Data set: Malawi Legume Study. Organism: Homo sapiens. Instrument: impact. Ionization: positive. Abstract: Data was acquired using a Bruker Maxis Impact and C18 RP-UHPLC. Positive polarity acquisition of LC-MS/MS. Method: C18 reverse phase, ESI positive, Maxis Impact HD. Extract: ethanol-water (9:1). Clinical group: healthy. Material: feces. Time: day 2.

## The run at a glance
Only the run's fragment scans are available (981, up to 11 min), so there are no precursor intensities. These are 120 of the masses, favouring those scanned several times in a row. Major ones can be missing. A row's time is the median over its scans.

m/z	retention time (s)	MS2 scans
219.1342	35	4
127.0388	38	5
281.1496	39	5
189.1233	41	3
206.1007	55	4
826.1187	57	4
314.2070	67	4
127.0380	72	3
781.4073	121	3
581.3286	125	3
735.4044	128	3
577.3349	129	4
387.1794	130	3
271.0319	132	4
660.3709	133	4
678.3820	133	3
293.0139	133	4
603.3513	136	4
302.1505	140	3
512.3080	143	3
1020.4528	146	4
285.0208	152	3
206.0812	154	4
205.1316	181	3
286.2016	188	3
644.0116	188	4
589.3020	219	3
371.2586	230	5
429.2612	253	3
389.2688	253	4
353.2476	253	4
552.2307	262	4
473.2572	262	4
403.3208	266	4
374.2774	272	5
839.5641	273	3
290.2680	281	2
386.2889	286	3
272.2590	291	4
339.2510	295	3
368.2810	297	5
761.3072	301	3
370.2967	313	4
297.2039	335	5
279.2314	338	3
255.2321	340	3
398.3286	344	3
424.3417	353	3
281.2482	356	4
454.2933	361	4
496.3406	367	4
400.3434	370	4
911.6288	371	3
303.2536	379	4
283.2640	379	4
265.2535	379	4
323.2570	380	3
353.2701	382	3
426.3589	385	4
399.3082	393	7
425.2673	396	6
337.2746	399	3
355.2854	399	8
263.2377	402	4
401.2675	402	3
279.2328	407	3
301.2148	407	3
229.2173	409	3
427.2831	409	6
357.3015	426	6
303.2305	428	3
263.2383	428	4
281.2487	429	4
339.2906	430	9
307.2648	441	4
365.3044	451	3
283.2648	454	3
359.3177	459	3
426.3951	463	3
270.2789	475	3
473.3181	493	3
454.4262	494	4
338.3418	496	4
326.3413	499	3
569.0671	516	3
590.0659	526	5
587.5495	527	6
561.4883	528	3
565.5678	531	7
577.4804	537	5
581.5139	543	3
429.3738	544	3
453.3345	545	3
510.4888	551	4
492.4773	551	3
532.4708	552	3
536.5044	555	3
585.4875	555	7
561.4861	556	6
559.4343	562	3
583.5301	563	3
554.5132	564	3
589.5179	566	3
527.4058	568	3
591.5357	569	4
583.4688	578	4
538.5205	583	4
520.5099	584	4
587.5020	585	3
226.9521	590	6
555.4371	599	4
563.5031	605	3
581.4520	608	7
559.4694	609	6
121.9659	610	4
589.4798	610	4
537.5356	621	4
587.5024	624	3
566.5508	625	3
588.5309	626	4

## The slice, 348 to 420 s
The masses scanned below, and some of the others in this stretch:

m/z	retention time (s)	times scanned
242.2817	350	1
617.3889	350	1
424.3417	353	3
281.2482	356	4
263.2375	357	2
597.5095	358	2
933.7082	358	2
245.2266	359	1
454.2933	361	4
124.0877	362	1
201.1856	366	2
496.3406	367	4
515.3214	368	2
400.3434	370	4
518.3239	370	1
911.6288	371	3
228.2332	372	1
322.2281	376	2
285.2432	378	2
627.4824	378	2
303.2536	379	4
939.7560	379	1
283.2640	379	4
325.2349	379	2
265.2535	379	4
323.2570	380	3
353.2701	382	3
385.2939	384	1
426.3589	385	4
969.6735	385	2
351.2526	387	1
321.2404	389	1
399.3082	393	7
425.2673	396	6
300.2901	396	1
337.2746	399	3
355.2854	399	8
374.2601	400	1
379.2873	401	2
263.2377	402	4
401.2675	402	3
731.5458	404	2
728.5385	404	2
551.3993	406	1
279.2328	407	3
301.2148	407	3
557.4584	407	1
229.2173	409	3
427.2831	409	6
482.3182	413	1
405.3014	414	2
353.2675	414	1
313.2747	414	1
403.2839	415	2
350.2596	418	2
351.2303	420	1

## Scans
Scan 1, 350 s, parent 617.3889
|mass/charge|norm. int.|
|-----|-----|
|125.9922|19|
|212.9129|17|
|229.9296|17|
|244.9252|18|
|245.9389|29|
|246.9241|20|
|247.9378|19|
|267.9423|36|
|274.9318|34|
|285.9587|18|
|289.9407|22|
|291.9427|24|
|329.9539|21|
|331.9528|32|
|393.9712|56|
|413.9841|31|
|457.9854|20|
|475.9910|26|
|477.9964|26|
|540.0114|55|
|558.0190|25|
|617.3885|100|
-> Best ion formula, uncertain: C30H58NaO11+. The call may need more than this one scan. Some main peaks are unassigned, so the spectrum may be mixed.

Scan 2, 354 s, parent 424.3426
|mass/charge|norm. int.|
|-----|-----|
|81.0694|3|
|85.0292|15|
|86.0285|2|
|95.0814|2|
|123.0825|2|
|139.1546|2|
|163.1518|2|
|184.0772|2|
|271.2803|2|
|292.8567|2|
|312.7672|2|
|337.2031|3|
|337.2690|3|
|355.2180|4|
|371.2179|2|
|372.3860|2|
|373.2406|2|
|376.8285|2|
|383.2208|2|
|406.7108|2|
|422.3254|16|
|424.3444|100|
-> Best ion formula, uncertain: C25H46NO4+.

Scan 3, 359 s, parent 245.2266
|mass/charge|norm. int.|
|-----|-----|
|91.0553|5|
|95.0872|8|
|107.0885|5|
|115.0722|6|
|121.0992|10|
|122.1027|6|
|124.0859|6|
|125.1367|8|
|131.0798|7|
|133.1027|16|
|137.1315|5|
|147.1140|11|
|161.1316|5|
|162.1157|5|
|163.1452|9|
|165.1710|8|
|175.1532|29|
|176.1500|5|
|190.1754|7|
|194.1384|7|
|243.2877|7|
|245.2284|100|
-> Best ion formula, uncertain: C18H29+. A better scan would help confirm this.

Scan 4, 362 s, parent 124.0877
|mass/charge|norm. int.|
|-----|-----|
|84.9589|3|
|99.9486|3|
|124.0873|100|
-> Best ion formula, uncertain: C6H10N3+. A better scan would help confirm this.

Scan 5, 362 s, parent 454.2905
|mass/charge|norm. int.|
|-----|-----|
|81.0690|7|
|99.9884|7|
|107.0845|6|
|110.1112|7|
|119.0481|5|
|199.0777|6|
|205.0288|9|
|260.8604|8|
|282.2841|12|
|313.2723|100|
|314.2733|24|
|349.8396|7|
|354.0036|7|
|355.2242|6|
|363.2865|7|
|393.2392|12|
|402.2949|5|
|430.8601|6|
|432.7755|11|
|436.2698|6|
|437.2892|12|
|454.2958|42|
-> Best ion formula, uncertain: C21H45NO7P+. Estimated probability 0.59. Likely class: Glycerophospholipids.
Fragment ions: 81.0690 C6H9+; 107.0845 C8H11+; 119.0481 C8H7O+; 313.2723 C19H37O3+ (C2H8NO4P lost); 355.2242 C16H36O6P+ (C5H9NO lost); 393.2392 C19H38O6P+ (C2H7NO lost); 454.2958 C21H45NO7P+ precursor

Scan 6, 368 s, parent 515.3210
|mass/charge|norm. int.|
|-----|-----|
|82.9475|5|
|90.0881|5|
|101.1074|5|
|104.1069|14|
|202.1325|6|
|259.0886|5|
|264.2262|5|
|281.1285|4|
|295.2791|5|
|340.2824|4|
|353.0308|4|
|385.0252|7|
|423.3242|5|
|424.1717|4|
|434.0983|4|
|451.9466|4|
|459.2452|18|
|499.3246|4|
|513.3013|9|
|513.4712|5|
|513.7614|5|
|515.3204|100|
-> Small ions: 104.1069 C5H14NO+, 101.1074 C5H13N2+. Often a marker: 104.1069 (choline); isomers are possible.

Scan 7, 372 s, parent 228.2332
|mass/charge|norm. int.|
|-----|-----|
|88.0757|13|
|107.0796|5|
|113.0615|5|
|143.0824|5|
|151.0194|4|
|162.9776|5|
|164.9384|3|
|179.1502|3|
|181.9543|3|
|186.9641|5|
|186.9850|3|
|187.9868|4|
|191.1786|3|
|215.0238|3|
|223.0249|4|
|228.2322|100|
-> Best ion formula, uncertain: C14H30NO+. A better scan would help confirm this.

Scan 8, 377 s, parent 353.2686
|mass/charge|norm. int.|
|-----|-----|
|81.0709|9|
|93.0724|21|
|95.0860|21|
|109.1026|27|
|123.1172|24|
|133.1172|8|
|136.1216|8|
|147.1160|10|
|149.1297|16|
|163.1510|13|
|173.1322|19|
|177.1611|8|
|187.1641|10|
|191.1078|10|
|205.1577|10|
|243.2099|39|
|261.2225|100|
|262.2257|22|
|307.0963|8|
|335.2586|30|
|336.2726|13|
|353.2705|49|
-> C21H37O4+; most likely C21H36O4 as [M+H]+. No structure assigned. Estimated probability 0.77.
Fragment ions: 81.0709 C6H9+; 95.0860 C7H11+; 109.1026 C8H13+; 123.1172 C9H15+; 147.1160 C11H15+; 173.1322 C13H17+; 191.1078 C12H15O2+; 205.1577 C14H21O+ (C7H16O3 lost); 243.2099 C18H27+; 261.2225 C18H29O+ (C3H8O3 lost); 335.2586 C21H35O3+ (H2O lost); 353.2705 C21H37O4+ precursor

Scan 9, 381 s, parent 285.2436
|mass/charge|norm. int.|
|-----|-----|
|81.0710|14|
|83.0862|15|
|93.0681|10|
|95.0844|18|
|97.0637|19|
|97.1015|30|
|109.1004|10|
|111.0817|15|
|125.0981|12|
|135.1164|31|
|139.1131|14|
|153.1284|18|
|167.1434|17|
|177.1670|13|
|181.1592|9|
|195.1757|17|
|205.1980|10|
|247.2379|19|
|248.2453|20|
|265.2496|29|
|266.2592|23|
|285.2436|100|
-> Best ion formula, uncertain: C17H33O3+.

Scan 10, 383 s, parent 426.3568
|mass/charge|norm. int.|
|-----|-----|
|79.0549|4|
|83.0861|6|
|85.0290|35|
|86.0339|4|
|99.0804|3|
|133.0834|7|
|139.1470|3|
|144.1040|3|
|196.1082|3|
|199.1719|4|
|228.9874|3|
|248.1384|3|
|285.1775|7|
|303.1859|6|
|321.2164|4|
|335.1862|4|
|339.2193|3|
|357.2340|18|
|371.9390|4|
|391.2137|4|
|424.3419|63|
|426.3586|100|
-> Composition C25H48NO4+; not identified further. A better scan would help confirm this.

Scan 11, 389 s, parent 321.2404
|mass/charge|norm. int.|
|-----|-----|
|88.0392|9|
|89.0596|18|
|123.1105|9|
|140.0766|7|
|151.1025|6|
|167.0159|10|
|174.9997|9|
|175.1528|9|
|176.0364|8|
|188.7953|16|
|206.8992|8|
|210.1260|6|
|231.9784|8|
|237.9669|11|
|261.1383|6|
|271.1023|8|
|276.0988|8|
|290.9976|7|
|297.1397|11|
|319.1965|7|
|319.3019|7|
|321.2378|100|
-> Best ion formula, uncertain: C18H34NaO3+. A better scan would help confirm this.

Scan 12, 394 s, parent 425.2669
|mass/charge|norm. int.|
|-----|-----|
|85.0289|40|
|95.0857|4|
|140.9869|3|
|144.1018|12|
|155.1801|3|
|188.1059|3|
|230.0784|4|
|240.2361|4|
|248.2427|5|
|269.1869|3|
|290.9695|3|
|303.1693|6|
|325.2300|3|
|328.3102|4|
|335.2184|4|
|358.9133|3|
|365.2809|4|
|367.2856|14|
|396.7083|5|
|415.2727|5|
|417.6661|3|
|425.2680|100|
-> Best ion formula, uncertain: C27H37O4+. A better scan would help confirm this.

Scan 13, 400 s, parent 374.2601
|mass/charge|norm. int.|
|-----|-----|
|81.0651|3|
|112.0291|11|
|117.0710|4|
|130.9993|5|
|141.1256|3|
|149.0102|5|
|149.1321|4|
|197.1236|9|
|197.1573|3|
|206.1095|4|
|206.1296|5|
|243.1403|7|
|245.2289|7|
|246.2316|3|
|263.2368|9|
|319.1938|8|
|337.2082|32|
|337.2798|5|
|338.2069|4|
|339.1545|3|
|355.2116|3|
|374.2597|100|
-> Small ions: 117.0710 C9H9+.

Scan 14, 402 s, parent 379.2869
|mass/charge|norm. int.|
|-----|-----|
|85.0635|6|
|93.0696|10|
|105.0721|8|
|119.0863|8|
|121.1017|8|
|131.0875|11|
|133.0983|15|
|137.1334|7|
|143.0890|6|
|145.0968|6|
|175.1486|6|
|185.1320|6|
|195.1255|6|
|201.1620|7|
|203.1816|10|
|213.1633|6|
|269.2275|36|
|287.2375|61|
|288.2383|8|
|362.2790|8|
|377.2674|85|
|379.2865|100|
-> Composition C23H39O4+; not identified further.

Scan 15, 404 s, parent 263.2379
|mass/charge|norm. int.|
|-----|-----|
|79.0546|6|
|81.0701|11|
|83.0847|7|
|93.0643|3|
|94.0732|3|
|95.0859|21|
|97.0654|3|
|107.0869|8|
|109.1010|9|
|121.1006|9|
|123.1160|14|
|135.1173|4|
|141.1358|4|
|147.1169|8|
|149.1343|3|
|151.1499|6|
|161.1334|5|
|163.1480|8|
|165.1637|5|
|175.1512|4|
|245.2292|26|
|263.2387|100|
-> Composition C18H31O+; not identified further. Estimated probability 1.00. Likely class: Fatty Acyls. Possibly formed in the source.
Fragment ions: 79.0546 C6H7+ (C12H24O lost); 81.0701 C6H9+ (C12H22O lost); 83.0847 C6H11+ (C12H20O lost); 95.0859 C7H11+ (C11H20O lost); 97.0654 C6H9O+ (C12H22 lost); 107.0869 C8H11+ (C10H20O lost); 109.1010 C8H13+ (C10H18O lost); 121.1006 C9H13+ (C9H18O lost); 123.1160 C9H15+ (C9H16O lost); 135.1173 C10H15+ (C8H16O lost); 147.1169 C11H15+ (C7H16O lost); 161.1334 C12H17+ (C6H14O lost); 163.1480 C12H19+ (C6H12O lost); 165.1637 C12H21+ (C6H10O lost); 263.2387 C18H31O+ precursor

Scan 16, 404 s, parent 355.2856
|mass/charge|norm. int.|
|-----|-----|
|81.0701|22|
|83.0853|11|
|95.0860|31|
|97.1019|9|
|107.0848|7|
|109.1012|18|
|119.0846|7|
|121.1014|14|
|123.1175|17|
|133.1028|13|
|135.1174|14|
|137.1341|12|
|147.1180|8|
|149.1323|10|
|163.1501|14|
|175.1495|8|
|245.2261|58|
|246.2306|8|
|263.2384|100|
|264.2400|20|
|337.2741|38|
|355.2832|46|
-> C21H38O4, seen as [M+H]+: MG 18:2. Double-bond position and branching are not determined. (monoacylglycerol).
Fragment ions: 81.0701 C6H9+; 83.0853 C6H11+; 95.0860 C7H11+; 97.1019 C7H13+; 107.0848 C8H11+; 109.1012 C8H13+; 119.0846 C9H11+; 121.1014 C9H13+; 123.1175 C9H15+; 135.1174 C10H15+; 147.1180 C11H15+; 149.1323 C11H17+; 175.1495 C13H19+; 245.2261 C18H29+; 263.2384 C18H31O+ (C3H8O3 lost); 337.2741 C21H37O3+ (H2O lost); 355.2832 C21H39O4+ precursor

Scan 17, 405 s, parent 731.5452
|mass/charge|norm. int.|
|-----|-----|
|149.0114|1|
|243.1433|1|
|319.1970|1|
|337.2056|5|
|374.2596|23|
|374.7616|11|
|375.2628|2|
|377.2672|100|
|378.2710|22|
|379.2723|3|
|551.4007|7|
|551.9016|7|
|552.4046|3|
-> Elutes with scan 16, and together they fit one molecule, C21H38O4, as [M+H]+ there and [2M+Na]+ here. So this ion is probably C42H76NaO8+.

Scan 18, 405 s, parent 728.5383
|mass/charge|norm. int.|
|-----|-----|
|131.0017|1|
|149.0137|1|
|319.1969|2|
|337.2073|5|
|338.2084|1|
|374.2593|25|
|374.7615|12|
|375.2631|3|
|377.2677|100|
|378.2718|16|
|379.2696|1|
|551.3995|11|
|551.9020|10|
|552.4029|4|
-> Formula candidates: C37H80NO8P2+ 0.10.

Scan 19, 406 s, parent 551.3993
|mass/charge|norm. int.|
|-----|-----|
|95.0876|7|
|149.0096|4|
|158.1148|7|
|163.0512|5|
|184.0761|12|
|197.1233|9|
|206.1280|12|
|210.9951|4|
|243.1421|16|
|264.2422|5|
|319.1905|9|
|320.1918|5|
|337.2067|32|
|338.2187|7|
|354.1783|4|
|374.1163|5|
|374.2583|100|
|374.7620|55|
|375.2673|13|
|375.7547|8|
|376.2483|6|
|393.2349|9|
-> Best ion formula, uncertain: C31H56N2O4P+. Another ion of the same compound would help confirm this. Estimated probability 0.59.
Fragment ions: 184.0761 C12H10NO+

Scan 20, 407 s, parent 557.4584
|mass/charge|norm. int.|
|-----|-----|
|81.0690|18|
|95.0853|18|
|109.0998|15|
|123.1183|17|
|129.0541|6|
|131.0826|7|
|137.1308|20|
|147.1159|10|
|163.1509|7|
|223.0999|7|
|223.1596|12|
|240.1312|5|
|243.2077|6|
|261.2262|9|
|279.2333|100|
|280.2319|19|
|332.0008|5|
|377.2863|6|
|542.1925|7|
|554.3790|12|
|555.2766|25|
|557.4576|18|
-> Best ion formula, uncertain: C36H61O4+. Estimated probability 0.54.
Fragment ions: 81.0690 C6H9+; 95.0853 C7H11+; 123.1183 C9H15+; 129.0541 C6H9O3+; 147.1159 C11H15+; 279.2333 C18H31O2+; 557.4576 C36H61O4+ precursor

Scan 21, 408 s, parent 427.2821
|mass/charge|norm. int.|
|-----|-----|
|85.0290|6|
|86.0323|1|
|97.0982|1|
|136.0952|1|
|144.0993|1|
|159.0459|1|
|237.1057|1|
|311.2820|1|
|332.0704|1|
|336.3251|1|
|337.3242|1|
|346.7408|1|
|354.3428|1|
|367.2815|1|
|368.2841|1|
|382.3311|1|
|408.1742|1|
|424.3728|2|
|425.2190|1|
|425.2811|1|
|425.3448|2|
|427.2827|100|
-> Best ion formula, uncertain: C25H40NaO4+. A better scan would help confirm this.

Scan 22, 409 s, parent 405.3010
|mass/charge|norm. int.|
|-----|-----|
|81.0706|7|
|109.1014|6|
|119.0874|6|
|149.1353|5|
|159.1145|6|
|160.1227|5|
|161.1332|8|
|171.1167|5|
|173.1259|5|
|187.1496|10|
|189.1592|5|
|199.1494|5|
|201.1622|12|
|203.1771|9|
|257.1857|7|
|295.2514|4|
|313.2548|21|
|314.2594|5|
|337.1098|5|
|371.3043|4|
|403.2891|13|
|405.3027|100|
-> A weak lead: MG 22:5, C25H40O4, [M+H]+.

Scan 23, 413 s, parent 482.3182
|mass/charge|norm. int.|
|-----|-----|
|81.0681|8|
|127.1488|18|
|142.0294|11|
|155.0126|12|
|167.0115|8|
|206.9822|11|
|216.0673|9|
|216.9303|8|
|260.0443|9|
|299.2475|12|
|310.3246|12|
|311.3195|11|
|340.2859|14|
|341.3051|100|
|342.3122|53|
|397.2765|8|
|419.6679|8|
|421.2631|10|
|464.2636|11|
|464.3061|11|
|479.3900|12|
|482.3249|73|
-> Neutral losses: H2O to 464.3061. Small ions: 127.1488 C9H19+.

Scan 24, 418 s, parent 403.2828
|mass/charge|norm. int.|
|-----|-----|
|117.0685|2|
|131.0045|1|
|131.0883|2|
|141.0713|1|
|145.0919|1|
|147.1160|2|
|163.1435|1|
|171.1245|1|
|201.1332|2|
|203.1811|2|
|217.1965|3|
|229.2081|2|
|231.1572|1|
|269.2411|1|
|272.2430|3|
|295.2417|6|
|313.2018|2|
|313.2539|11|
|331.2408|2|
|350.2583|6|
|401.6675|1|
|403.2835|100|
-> Small ions: 163.1435 C7H19N2O2+, 141.0713 C11H9+.

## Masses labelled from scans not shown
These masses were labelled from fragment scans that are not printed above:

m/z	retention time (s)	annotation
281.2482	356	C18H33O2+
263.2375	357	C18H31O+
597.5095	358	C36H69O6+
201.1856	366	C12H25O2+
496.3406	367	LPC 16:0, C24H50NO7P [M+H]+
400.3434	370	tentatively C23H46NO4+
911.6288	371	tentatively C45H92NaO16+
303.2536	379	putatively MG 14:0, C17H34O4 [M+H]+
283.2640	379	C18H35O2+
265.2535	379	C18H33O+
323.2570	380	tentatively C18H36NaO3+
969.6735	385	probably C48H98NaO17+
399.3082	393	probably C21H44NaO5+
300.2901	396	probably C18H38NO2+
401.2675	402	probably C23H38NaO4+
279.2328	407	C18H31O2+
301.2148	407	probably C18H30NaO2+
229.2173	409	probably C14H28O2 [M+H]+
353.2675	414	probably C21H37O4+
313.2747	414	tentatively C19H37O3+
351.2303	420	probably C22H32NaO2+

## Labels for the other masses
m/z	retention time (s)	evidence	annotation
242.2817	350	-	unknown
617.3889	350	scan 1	tentatively C30H58NaO11+ (the spectrum may be mixed)
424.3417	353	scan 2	tentatively C25H46NO4+
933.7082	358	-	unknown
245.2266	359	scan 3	tentatively C18H29+
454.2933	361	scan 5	tentatively C21H45NO7P+
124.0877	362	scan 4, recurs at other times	tentatively C6H10N3+ (perhaps background, or a peak's tail)
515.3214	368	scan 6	unknown
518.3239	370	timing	probably [M+Na]+ of the molecule that gives 496.3406 (LPC 16:0)
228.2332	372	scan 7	tentatively C14H30NO+
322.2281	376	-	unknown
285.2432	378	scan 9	tentatively C17H33O3+
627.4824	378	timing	probably [2M+Na]+ of the molecule that gives 303.2536 (putatively MG 14:0)
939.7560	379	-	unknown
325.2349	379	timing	probably [M+Na]+ of the molecule that gives 303.2536 (putatively MG 14:0)
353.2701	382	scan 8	probably C21H36O4 [M+H]+
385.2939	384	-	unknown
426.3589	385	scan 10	probably C25H48NO4+
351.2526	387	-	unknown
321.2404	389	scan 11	tentatively C18H34NaO3+
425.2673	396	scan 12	tentatively C27H37O4+
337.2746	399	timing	probably [M+H-H2O]+ of the molecule that gives 355.2854 (putatively MG 18:2)
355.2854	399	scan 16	putatively MG 18:2, C21H38O4 [M+H]+
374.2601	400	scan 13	unknown
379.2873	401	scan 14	probably C23H39O4+
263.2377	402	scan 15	C18H31O+
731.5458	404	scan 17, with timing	probably [2M+Na]+ of the molecule that gives 355.2854 (putatively MG 18:2)
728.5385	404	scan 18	unknown
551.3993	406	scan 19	tentatively C31H56N2O4P+
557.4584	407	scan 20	tentatively C36H61O4+
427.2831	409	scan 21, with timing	probably [M+Na]+ of the molecule that gives 405.3014 (tentatively MG 22:5)
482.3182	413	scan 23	unknown
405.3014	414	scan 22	tentatively MG 22:5, C25H40O4 [M+H]+
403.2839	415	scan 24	unknown
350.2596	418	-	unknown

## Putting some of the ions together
- At 367 s, 2 masses probably come from one molecule, LPC 16:0 (C24H50NO7P): 496.3406 [M+H]+ and 518.3239 [M+Na]+.
- At 379 s, 3 masses probably come from one molecule, putatively MG 14:0 (C17H34O4): 303.2536 [M+H]+, 325.2349 [M+Na]+ and 627.4824 [2M+Na]+.
- At 399 s, 3 masses probably come from one molecule, putatively MG 18:2 (C21H38O4): 355.2854 [M+H]+, 337.2746 [M+H-H2O]+ and 731.5458 [2M+Na]+.
- At 414 s, 2 masses probably come from one molecule, tentatively MG 22:5 (C25H40O4): 405.3014 [M+H]+ and 427.2831 [M+Na]+.